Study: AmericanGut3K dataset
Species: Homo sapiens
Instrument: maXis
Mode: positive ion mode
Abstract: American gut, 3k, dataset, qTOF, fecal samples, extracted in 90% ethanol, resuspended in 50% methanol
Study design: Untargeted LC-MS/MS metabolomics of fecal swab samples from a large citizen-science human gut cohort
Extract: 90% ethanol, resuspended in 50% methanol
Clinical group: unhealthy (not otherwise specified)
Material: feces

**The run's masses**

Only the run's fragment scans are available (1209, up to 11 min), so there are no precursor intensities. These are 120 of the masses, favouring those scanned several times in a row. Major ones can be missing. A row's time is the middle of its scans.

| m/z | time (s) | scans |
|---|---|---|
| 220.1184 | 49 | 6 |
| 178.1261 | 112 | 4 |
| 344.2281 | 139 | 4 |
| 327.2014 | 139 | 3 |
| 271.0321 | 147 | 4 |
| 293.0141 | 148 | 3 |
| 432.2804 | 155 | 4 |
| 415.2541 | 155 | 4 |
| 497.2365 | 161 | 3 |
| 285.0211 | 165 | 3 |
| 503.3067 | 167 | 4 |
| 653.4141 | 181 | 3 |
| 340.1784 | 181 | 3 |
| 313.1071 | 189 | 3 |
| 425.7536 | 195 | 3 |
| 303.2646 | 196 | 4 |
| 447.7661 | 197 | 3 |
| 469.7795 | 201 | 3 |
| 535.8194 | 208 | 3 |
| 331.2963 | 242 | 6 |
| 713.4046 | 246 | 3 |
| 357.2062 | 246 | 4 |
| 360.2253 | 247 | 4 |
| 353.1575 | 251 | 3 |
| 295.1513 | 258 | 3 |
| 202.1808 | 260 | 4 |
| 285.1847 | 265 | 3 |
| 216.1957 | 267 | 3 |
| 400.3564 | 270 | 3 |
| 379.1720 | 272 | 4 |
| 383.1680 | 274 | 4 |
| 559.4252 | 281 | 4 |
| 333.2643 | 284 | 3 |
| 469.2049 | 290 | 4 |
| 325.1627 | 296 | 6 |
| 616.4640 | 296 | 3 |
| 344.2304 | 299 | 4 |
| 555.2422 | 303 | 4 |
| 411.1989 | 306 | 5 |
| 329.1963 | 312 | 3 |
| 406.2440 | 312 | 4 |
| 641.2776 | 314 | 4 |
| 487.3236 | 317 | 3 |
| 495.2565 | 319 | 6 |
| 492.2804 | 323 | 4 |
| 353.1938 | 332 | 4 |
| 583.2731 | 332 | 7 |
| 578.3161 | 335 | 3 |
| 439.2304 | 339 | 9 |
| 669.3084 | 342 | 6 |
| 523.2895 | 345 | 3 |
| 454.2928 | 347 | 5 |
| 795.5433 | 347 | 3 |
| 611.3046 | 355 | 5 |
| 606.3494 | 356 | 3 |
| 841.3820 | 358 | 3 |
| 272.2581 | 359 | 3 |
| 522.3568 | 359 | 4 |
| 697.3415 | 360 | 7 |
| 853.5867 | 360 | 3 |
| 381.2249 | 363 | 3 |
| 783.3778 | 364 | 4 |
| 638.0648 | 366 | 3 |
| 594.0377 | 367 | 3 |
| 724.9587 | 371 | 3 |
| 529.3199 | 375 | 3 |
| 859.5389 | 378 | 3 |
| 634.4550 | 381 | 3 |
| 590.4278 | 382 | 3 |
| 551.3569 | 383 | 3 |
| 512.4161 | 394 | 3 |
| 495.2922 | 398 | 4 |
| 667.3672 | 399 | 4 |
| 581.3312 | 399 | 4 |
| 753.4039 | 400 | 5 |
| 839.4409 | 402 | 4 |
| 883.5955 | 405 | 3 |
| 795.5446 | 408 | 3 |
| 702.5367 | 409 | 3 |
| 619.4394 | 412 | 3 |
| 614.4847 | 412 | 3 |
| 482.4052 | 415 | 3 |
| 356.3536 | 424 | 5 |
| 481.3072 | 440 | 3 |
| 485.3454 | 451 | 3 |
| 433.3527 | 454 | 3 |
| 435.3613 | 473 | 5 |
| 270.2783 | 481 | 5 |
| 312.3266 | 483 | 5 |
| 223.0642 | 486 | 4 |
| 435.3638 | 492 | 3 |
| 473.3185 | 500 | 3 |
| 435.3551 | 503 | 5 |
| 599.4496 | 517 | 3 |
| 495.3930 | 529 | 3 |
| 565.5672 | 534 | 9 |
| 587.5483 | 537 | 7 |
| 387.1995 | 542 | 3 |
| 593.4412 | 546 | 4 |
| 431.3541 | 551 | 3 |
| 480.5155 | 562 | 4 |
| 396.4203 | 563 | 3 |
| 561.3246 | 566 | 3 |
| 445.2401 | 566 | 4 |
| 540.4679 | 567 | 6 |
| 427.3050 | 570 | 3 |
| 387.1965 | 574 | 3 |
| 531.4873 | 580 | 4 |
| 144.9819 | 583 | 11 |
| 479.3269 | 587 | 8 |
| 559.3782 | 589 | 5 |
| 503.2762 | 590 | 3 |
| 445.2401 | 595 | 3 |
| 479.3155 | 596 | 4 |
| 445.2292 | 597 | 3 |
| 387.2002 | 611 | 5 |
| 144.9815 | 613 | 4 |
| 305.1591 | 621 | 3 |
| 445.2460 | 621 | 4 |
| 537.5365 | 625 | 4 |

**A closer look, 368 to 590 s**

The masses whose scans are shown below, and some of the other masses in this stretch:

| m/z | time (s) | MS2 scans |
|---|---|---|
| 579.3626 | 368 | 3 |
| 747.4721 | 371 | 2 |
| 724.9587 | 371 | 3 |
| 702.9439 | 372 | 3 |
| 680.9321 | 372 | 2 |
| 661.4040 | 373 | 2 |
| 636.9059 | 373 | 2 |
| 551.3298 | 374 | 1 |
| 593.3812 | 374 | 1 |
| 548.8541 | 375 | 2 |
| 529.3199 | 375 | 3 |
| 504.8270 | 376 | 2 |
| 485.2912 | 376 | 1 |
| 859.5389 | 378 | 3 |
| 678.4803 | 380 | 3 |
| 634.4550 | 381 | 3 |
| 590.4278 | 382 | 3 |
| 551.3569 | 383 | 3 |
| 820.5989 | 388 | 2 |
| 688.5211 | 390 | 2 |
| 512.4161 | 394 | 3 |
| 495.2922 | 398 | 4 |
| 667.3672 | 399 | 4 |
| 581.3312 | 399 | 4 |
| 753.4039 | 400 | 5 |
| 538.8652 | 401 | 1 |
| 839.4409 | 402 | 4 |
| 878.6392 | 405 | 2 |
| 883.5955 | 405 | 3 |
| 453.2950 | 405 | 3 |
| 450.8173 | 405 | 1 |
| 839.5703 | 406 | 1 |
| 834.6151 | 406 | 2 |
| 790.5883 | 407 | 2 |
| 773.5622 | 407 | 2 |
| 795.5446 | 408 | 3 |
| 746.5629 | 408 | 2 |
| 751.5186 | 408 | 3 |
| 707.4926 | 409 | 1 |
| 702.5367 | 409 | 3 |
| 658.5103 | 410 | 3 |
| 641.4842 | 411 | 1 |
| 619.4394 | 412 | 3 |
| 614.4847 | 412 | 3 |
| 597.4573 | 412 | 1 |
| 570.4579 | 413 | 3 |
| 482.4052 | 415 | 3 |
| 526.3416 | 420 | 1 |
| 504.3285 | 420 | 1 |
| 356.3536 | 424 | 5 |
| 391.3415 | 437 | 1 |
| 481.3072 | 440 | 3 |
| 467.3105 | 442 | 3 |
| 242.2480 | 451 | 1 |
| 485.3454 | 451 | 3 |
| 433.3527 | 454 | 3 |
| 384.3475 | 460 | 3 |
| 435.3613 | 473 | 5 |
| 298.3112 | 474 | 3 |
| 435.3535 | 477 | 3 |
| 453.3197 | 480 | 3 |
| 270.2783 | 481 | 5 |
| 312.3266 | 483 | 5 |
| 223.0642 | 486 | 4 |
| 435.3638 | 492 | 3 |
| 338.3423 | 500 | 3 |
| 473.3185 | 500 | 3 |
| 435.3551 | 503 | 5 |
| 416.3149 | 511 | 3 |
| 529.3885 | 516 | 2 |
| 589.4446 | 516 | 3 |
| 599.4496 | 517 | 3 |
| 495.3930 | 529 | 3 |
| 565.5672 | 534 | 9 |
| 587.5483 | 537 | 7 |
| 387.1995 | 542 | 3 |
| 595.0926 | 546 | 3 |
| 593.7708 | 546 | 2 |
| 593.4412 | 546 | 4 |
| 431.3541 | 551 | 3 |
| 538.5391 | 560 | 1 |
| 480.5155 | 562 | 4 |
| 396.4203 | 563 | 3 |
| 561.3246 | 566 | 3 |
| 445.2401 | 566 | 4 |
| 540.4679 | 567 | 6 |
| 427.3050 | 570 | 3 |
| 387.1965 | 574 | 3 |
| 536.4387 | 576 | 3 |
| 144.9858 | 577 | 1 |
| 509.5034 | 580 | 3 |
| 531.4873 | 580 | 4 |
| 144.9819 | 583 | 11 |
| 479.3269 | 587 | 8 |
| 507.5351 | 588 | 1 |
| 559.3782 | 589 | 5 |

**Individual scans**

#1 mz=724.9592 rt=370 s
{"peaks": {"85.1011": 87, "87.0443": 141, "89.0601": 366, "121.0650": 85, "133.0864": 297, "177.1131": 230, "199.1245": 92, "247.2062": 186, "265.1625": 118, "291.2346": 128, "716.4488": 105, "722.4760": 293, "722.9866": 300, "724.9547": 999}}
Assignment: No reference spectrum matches. No formula scored well. Fragments with one fitting formula: 133.0864 C6H13O3+, 121.0650 C8H9O+, 89.0601 C4H9O2+, 87.0443 C4H7O2+, 85.1011 C6H13+.

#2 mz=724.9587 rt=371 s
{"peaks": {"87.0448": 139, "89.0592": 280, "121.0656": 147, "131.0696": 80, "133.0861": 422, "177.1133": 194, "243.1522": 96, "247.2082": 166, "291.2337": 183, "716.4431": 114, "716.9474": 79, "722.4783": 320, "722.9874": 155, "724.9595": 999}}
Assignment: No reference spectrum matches. No formula scored well. Fragments with one fitting formula: 133.0861 C6H13O3+, 121.0656 C8H9O+, 89.0592 C4H9O2+, 87.0448 C4H7O2+.

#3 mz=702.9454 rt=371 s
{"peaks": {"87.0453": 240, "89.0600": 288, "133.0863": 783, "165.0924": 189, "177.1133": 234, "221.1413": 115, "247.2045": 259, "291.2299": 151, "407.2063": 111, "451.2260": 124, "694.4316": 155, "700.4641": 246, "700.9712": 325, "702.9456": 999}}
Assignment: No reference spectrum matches. No formula scored well. Fragments with one fitting formula: 133.0863 C6H13O3+, 89.0600 C4H9O2+.

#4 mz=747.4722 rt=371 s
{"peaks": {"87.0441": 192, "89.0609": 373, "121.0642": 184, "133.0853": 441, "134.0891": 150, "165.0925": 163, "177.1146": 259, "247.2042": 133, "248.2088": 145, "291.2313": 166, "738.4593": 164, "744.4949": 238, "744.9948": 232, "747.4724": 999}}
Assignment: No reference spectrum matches. No formula scored well. Fragments with one fitting formula: 87.0441 C4H7O2+.

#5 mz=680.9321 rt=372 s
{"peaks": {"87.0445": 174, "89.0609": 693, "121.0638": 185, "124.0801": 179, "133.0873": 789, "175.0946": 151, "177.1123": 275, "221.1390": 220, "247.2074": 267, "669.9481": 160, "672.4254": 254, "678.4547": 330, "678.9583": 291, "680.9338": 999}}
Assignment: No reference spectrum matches. No formula scored well. Fragments with one fitting formula: 87.0445 C4H7O2+.

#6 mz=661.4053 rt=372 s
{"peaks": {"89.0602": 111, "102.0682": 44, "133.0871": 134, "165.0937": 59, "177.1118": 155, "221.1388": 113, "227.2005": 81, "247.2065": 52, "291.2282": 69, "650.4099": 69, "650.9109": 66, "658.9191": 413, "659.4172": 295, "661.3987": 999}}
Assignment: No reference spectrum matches. No formula scored well. Fragments with one fitting formula: 89.0602 C4H9O2+.

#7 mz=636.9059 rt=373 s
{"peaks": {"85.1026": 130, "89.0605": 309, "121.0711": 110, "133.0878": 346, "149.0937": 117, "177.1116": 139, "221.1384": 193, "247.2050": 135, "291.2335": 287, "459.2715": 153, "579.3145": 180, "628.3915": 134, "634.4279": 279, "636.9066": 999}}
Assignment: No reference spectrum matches. No formula scored well. Fragments with one fitting formula: 89.0605 C4H9O2+.

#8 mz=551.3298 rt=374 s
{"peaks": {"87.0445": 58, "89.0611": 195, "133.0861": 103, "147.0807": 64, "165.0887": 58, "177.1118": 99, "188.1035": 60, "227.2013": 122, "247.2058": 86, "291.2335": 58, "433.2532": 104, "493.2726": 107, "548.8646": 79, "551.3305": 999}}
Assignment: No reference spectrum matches. No formula scored well. Fragments with one fitting formula: 133.0861 C6H13O3+, 87.0445 C4H7O2+.

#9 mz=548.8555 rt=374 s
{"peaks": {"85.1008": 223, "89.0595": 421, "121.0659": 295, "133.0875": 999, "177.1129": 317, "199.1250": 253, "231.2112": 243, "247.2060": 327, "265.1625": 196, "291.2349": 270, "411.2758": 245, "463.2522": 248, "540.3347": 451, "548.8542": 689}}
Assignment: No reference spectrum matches. No formula scored well. Fragments with one fitting formula: 89.0595 C4H9O2+, 85.1008 C6H13+.

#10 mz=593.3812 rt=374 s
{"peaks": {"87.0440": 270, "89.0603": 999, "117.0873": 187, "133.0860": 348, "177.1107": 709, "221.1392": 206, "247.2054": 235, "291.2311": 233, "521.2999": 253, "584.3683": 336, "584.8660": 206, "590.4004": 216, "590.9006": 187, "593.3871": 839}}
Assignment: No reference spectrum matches. No formula scored well. Fragments with one fitting formula: 133.0860 C6H13O3+, 89.0603 C4H9O2+, 87.0440 C4H7O2+.

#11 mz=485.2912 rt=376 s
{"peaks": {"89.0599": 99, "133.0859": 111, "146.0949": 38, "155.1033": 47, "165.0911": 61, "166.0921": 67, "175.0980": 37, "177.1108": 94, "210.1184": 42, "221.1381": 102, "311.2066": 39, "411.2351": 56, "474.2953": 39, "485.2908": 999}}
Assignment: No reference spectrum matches. No formula scored well. Fragments with one fitting formula: 133.0859 C6H13O3+, 89.0599 C4H9O2+.

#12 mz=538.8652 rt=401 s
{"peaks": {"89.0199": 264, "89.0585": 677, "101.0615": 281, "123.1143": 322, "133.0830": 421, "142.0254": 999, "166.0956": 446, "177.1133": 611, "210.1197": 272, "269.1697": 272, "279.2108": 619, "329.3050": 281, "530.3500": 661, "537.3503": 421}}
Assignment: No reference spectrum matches. No formula scored well. Fragments with one fitting formula: 89.0585 C4H9O2+.

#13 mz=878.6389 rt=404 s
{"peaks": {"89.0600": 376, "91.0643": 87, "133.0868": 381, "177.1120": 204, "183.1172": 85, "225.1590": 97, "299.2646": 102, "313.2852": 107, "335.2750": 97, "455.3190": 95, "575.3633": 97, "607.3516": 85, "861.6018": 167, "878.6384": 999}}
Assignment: Tentative composition C43H92NO16+. This scan alone may not settle the call.

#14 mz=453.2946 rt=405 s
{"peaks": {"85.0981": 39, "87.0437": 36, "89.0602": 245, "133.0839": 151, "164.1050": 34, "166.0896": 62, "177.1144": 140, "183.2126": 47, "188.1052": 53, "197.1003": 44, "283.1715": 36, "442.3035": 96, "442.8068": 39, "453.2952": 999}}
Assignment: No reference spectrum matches. No formula scored well. Fragments with one fitting formula: 89.0602 C4H9O2+, 87.0437 C4H7O2+.

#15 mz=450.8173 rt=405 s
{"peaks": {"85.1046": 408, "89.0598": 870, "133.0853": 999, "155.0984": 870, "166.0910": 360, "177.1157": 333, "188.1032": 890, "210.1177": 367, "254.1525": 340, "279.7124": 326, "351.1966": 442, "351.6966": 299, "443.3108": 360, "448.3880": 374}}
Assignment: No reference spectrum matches. No formula scored well. Fragments with one fitting formula: 89.0598 C4H9O2+.

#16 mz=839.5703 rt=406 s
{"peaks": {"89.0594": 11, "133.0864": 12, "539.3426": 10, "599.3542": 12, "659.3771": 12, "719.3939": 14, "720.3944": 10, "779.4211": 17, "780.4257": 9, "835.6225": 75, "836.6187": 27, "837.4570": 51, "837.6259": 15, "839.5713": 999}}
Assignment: Tentative composition C41H84NaO15+. Another ion of the same compound would help confirm this.

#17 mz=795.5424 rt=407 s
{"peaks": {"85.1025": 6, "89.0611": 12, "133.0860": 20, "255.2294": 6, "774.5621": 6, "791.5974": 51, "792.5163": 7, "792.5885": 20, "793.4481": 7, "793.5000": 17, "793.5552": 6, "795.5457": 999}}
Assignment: Tentative composition C39H80NaO14+. Another ion of the same compound would help confirm this.

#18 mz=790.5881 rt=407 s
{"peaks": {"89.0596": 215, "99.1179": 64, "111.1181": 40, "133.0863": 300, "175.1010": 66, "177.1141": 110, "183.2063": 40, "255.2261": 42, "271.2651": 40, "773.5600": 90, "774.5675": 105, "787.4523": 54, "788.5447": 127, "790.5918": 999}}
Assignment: Tentative composition C39H84NO14+. Confidence 0.75.
Peak formulas, by exact mass: 790.5918 = C39H84NO14+ precursor; 773.5600 = C39H81O14+ (NH3 lost); 177.1141 = C11H15NO+•; 133.0863 = C6H13O3+; 89.0596 = C4H9O2+

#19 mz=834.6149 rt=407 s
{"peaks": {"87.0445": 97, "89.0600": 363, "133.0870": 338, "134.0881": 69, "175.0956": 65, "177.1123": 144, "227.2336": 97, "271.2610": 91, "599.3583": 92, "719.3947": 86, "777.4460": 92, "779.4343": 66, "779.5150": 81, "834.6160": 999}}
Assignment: Tentative composition C41H88NO15+. This scan alone may not settle the call.

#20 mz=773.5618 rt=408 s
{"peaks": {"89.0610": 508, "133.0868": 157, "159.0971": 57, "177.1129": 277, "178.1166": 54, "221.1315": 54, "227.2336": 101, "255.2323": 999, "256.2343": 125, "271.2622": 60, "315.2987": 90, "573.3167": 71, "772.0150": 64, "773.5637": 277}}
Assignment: Tentative composition C39H81O14+. Another ion of the same compound would help confirm this. Confidence 0.73.
Peak formulas, by exact mass: 773.5637 = C39H81O14+ precursor; 271.2622 = C17H35O2+; 255.2323 = C16H31O2+; 221.1315 = C17H17+; 177.1129 = C8H17O4+

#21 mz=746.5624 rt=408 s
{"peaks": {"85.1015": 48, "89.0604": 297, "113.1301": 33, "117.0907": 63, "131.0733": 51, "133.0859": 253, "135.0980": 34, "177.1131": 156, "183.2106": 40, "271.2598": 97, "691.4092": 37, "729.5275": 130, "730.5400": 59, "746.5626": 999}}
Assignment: Ion C37H80NO13+, likely [M+NH4]+ of C37H76O13; structure open. Confidence 0.75.
Chance of each structure for C37H76O13 [M+NH4]+: CCCCCCCCCCCCCOCCOCCOCCOCCOCCOCCOCCOCCOCCOCCOCCOCCO: 33%; CC(C)CCCCCCCCCCOCCOCCOCCOCCOCCOCCOCCOCCOCCOCCOCCOCCO: 4%; not listed: 63%
Peak formulas, by exact mass: 746.5626 = C37H80NO13+ precursor; 183.2106 = C13H27+; 133.0859 = C6H13O3+; 117.0907 = C6H13O2+; 89.0604 = C4H9O2+; 85.1015 = C6H13+

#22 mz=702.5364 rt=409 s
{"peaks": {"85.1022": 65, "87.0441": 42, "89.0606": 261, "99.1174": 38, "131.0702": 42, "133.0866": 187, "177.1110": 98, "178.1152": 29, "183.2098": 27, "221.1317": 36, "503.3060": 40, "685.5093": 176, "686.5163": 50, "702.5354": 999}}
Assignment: Composition C35H76NO12+; not identified further. Confidence 0.98. Likely class: Organooxygen compounds.
Peak formulas, by exact mass: 702.5354 = C35H76NO12+ precursor; 685.5093 = C35H73O12+ (NH3 lost); 503.3060 = C22H47O12+; 221.1317 = C17H17+; 183.2098 = C13H27+; 177.1110 = C8H17O4+; 133.0866 = C6H13O3+; 131.0702 = C6H11O3+; 99.1174 = C7H15+; 87.0441 = C4H7O2+

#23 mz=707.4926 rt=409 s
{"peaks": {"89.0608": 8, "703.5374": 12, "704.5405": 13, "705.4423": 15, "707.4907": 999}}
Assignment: Tentative composition C35H72NaO12+. Another ion of the same compound would help confirm this.

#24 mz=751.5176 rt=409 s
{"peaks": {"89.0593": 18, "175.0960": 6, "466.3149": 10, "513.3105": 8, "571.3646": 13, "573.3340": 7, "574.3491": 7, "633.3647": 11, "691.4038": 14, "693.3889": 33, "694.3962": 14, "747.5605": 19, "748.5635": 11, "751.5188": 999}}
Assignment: Appears at about the same time as scan 21, and the two masses fit one molecule, C37H76O13, as [M+NH4]+ there and [M+Na]+ here. The ion is then C37H76NaO13+.

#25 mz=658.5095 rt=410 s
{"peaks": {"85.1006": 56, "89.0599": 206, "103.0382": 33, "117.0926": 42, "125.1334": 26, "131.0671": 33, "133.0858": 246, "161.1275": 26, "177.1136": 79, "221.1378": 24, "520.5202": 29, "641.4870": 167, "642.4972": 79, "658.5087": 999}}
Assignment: Composition C33H72NO11+; not identified further. Confidence 0.99. Likely class: Organooxygen compounds.
Peak formulas, by exact mass: 658.5087 = C33H72NO11+ precursor; 221.1378 = C10H21O5+; 177.1136 = C11H15NO+•; 133.0858 = C6H13O3+; 103.0382 = C4H7O3+; 89.0599 = C4H9O2+; 85.1006 = C6H13+

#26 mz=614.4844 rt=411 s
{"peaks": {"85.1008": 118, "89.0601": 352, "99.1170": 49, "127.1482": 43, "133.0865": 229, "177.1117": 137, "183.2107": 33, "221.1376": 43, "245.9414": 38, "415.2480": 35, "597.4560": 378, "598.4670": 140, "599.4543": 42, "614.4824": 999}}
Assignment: [M+NH4]+ of C31H64O10; a weak lead is CCCCCCCCCCCCCOCCOCCOCCOCCOCCOCCOCCOCCOCCO or something close to it. Confidence 0.51. Likely class: Organooxygen compounds.
Chance of each structure for C31H64O10 [M+NH4]+: CCCCCCCCCCCCCOCCOCCOCCOCCOCCOCCOCCOCCOCCO: 37%; CC(C)CCCCCCCCCCOCCOCCOCCOCCOCCOCCOCCOCCOCCO: 6%; CCCCCCCCCCC(C)COCCOCCOCCOCCOCCOCCOCCOCCOCCO: 4%; not listed: 53%
Peak formulas, by exact mass: 614.4824 = C31H68NO10+ precursor; 597.4560 = C31H65O10+ (NH3 lost); 221.1376 = C10H21O5+; 183.2107 = C13H27+; 177.1117 = C8H17O4+; 133.0865 = C6H13O3+; 127.1482 = C9H19+; 99.1170 = C7H15+; 89.0601 = C4H9O2+; 85.1008 = C6H13+

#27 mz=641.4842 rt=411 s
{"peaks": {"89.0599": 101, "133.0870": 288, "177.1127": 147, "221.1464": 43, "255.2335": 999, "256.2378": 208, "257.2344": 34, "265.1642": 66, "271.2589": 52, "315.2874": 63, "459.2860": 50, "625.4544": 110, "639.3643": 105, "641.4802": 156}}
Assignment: Composition C33H69O11+; not identified further. This scan alone may not settle the call.

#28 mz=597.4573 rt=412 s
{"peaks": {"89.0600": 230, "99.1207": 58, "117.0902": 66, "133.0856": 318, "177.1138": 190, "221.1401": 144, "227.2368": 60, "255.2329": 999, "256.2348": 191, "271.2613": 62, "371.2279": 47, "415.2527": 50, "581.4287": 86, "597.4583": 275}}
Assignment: Comes out with scan 26, and together they fit one molecule, C31H64O10, as [M+NH4]+ there and [M+H]+ here. That would make the ion C31H65O10+.
Chance of each structure for C31H64O10 [M+H]+: CCCCCCCCCCCCCOCCOCCOCCOCCOCCOCCOCCOCCOCCO: 11%; COCCCCCCC(OC)C(CCCCCCCCOCCOCCOCCOCCOCCOCCO)OC: 8%; CCCCCCCC(CCCCC)OCCOCCOCCOCCOCCOCCOCCOCCOCCO: 3%; not listed: 78%
Peak formulas, by exact mass: 597.4583 = C31H65O10+ precursor; 415.2527 = C18H39O10+; 371.2279 = C16H35O9+; 271.2613 = C17H35O2+; 255.2329 = C16H31O2+; 227.2368 = C15H31O+; 133.0856 = C6H13O3+; 117.0902 = C6H13O2+; 89.0600 = C4H9O2+

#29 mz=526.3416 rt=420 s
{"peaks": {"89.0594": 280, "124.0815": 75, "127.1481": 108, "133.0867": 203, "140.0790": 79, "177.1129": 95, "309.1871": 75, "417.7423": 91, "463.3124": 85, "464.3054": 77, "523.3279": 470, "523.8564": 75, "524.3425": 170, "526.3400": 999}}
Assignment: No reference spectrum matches. No formula scored well. Fragments with one fitting formula: 127.1481 C9H19+, 89.0594 C4H9O2+.

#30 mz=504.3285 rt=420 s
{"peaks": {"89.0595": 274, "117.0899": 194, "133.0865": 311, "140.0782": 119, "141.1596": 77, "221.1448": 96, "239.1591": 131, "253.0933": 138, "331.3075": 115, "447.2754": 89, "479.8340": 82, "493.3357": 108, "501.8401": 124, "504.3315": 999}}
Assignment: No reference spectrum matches. No formula scored well. Fragments with one fitting formula: 133.0865 C6H13O3+, 89.0595 C4H9O2+.

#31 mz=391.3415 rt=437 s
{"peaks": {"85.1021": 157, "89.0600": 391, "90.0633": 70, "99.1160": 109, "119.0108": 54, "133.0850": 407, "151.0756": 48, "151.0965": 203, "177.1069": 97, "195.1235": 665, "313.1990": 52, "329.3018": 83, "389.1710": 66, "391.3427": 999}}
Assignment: Ion C22H47O5+, likely [M+H]+ of C22H46O5; structure open. Confidence 0.96. Likely class: Organooxygen compounds.
Chance of each structure for C22H46O5 [M+H]+: 2-[2-[2-(2-tetradecoxyethoxy)ethoxy]ethoxy]ethanol, CCCCCCCCCCCCCCOCCOCCOCCOCCO: 48%; not listed: 52%
Peak formulas, by exact mass: 391.3427 = C22H47O5+ precursor; 195.1235 = C8H19O5+; 151.0965 = C6H15O4+; 99.1160 = C7H15+

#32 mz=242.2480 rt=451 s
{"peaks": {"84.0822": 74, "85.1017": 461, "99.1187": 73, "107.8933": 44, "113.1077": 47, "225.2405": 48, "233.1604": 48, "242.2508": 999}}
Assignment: Composition C15H32NO+; not identified further. Confidence 0.95.
Peak formulas, by exact mass: 85.1017 = C6H13+

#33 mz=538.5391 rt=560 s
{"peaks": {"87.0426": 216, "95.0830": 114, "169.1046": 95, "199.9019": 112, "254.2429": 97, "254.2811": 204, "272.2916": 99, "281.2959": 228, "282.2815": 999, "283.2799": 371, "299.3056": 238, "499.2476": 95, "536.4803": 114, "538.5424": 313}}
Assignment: Tentative composition C34H69N2O2+. What was isolated is the M+1 isotope of that ion.

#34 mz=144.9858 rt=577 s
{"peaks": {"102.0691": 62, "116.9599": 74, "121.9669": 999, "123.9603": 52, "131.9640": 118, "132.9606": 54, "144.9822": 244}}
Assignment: Tentative composition C5H2N2NaS+. Some main peaks are unassigned, so the spectrum may be mixed.

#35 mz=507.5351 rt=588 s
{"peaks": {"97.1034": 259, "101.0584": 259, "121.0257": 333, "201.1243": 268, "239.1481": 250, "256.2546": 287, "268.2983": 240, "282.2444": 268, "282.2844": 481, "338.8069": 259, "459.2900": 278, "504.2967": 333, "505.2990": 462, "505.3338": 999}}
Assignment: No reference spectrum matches. No formula scored well.

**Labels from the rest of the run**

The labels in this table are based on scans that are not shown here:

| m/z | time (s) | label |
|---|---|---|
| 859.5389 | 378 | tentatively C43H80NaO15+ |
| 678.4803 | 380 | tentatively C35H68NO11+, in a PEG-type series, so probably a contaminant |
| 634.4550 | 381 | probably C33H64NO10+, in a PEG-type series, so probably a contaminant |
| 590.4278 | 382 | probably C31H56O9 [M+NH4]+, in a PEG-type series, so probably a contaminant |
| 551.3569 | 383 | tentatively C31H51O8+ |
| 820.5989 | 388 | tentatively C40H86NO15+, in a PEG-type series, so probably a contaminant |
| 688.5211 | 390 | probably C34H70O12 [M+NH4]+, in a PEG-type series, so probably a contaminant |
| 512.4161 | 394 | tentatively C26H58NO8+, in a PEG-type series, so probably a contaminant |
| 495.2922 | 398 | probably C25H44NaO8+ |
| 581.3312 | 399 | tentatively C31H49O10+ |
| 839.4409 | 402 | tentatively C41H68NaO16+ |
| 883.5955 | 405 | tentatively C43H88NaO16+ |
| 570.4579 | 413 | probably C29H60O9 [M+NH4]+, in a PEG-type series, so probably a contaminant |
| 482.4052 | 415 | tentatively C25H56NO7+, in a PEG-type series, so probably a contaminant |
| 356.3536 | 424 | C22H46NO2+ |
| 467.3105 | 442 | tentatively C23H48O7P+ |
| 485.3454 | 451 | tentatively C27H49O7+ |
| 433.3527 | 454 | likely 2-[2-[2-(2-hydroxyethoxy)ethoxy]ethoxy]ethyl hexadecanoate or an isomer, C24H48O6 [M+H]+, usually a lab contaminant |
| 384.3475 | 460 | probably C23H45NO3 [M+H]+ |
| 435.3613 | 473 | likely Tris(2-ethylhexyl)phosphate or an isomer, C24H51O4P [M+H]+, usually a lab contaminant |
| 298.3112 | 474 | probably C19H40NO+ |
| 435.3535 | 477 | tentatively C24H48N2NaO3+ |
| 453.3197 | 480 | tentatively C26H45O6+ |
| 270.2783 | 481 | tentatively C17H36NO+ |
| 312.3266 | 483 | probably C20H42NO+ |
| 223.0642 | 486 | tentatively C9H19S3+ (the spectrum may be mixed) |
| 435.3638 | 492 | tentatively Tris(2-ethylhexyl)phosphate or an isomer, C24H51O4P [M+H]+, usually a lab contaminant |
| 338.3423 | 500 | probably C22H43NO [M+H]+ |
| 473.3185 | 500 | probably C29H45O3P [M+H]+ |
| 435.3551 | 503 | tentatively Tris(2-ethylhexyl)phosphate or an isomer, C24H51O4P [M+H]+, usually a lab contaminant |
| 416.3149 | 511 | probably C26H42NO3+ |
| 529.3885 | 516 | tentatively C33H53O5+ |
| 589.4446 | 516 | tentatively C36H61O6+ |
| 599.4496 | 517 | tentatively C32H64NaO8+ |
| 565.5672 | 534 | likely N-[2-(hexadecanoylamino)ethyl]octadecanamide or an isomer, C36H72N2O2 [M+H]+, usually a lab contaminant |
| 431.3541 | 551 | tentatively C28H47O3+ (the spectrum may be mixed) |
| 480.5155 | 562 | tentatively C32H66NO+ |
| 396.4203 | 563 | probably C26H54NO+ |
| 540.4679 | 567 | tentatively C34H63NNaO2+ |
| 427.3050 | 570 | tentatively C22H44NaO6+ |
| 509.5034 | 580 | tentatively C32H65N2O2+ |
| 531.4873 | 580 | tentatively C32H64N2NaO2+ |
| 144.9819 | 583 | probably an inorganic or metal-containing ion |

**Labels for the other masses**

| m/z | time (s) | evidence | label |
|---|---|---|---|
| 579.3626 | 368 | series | likely an ethoxylated polymer, in a series with steps of C2H4O |
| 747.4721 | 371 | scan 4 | not assigned |
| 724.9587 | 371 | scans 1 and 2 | not assigned |
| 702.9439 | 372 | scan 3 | not assigned |
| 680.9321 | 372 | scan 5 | not assigned |
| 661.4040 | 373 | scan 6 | not assigned |
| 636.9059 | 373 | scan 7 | not assigned |
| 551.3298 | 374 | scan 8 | not assigned |
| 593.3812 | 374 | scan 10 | not assigned |
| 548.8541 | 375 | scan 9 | not assigned |
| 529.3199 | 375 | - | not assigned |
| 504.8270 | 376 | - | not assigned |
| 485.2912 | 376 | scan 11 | not assigned |
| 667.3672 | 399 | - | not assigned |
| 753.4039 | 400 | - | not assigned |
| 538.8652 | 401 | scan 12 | not assigned |
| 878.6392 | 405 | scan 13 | tentatively C43H92NO16+, in a PEG-type series, so probably a contaminant |
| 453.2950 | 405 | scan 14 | not assigned |
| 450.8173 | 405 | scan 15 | not assigned |
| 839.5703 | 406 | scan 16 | tentatively C41H84NaO15+ |
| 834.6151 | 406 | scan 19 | tentatively C41H88NO15+, in a PEG-type series, so probably a contaminant |
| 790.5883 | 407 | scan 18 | tentatively C39H84NO14+, in a PEG-type series, so probably a contaminant |
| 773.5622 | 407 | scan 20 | tentatively C39H81O14+ |
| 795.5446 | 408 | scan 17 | tentatively C39H80NaO14+ |
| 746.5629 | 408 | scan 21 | probably C37H76O13 [M+NH4]+, in a PEG-type series, so probably a contaminant |
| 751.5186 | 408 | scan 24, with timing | probably [M+Na]+ of the molecule that gives 746.5629 (C37H76O13), in a PEG-type series, so probably a contaminant |
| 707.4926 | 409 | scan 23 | tentatively C35H72NaO12+ |
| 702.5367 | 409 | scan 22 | C35H76NO12+, in a PEG-type series, so probably a contaminant |
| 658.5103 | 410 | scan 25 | C33H72NO11+, in a PEG-type series, so probably a contaminant |
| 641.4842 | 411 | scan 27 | probably C33H69O11+ |
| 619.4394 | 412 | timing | probably [M+Na]+ of the molecule that gives 614.4847 (tentatively CCCCCCCCCCCCCOCCOCCOCCOCCOCCOCCOCCOCCOCCO or an isomer), usually a lab contaminant |
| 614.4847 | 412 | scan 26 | tentatively CCCCCCCCCCCCCOCCOCCOCCOCCOCCOCCOCCOCCOCCO or an isomer, C31H64O10 [M+NH4]+, usually a lab contaminant |
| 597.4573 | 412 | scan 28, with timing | probably [M+H]+ of the molecule that gives 614.4847 (tentatively CCCCCCCCCCCCCOCCOCCOCCOCCOCCOCCOCCOCCOCCO or an isomer), usually a lab contaminant |
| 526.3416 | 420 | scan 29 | not assigned |
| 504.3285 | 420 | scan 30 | not assigned |
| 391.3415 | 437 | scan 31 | probably C22H46O5 [M+H]+ |
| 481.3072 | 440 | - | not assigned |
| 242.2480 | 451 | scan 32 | C15H32NO+ |
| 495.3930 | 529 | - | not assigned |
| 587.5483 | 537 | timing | probably [M+Na]+ of the molecule that gives 565.5672 (likely N-[2-(hexadecanoylamino)ethyl]octadecanamide or an isomer), usually a lab contaminant |
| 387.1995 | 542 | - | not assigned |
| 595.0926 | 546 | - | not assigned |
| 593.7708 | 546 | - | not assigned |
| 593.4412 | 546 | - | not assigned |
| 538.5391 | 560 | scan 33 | perhaps an isotope peak of C34H69N2O2+ |
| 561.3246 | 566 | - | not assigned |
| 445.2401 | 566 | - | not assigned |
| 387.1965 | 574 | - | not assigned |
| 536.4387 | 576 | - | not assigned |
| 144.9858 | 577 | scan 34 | tentatively C5H2N2NaS+ (the spectrum may be mixed) |
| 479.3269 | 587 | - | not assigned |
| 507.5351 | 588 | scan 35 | not assigned |
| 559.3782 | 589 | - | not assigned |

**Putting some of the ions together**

- At 408 s, 2 masses probably come from one molecule, C37H76O13, in a PEG-type series, so probably a contaminant: 746.5629 [M+NH4]+ and 751.5186 [M+Na]+.
- At 412 s, 3 masses probably come from one molecule, tentatively CCCCCCCCCCCCCOCCOCCOCCOCCOCCOCCOCCOCCOCCO or an isomer (C31H64O10), usually a lab contaminant: 614.4847 [M+NH4]+, 597.4573 [M+H]+ and 619.4394 [M+Na]+.
- At 534 s, 2 masses probably come from one molecule, likely N-[2-(hexadecanoylamino)ethyl]octadecanamide or an isomer (C36H72N2O2), usually a lab contaminant: 565.5672 [M+H]+ and 587.5483 [M+Na]+.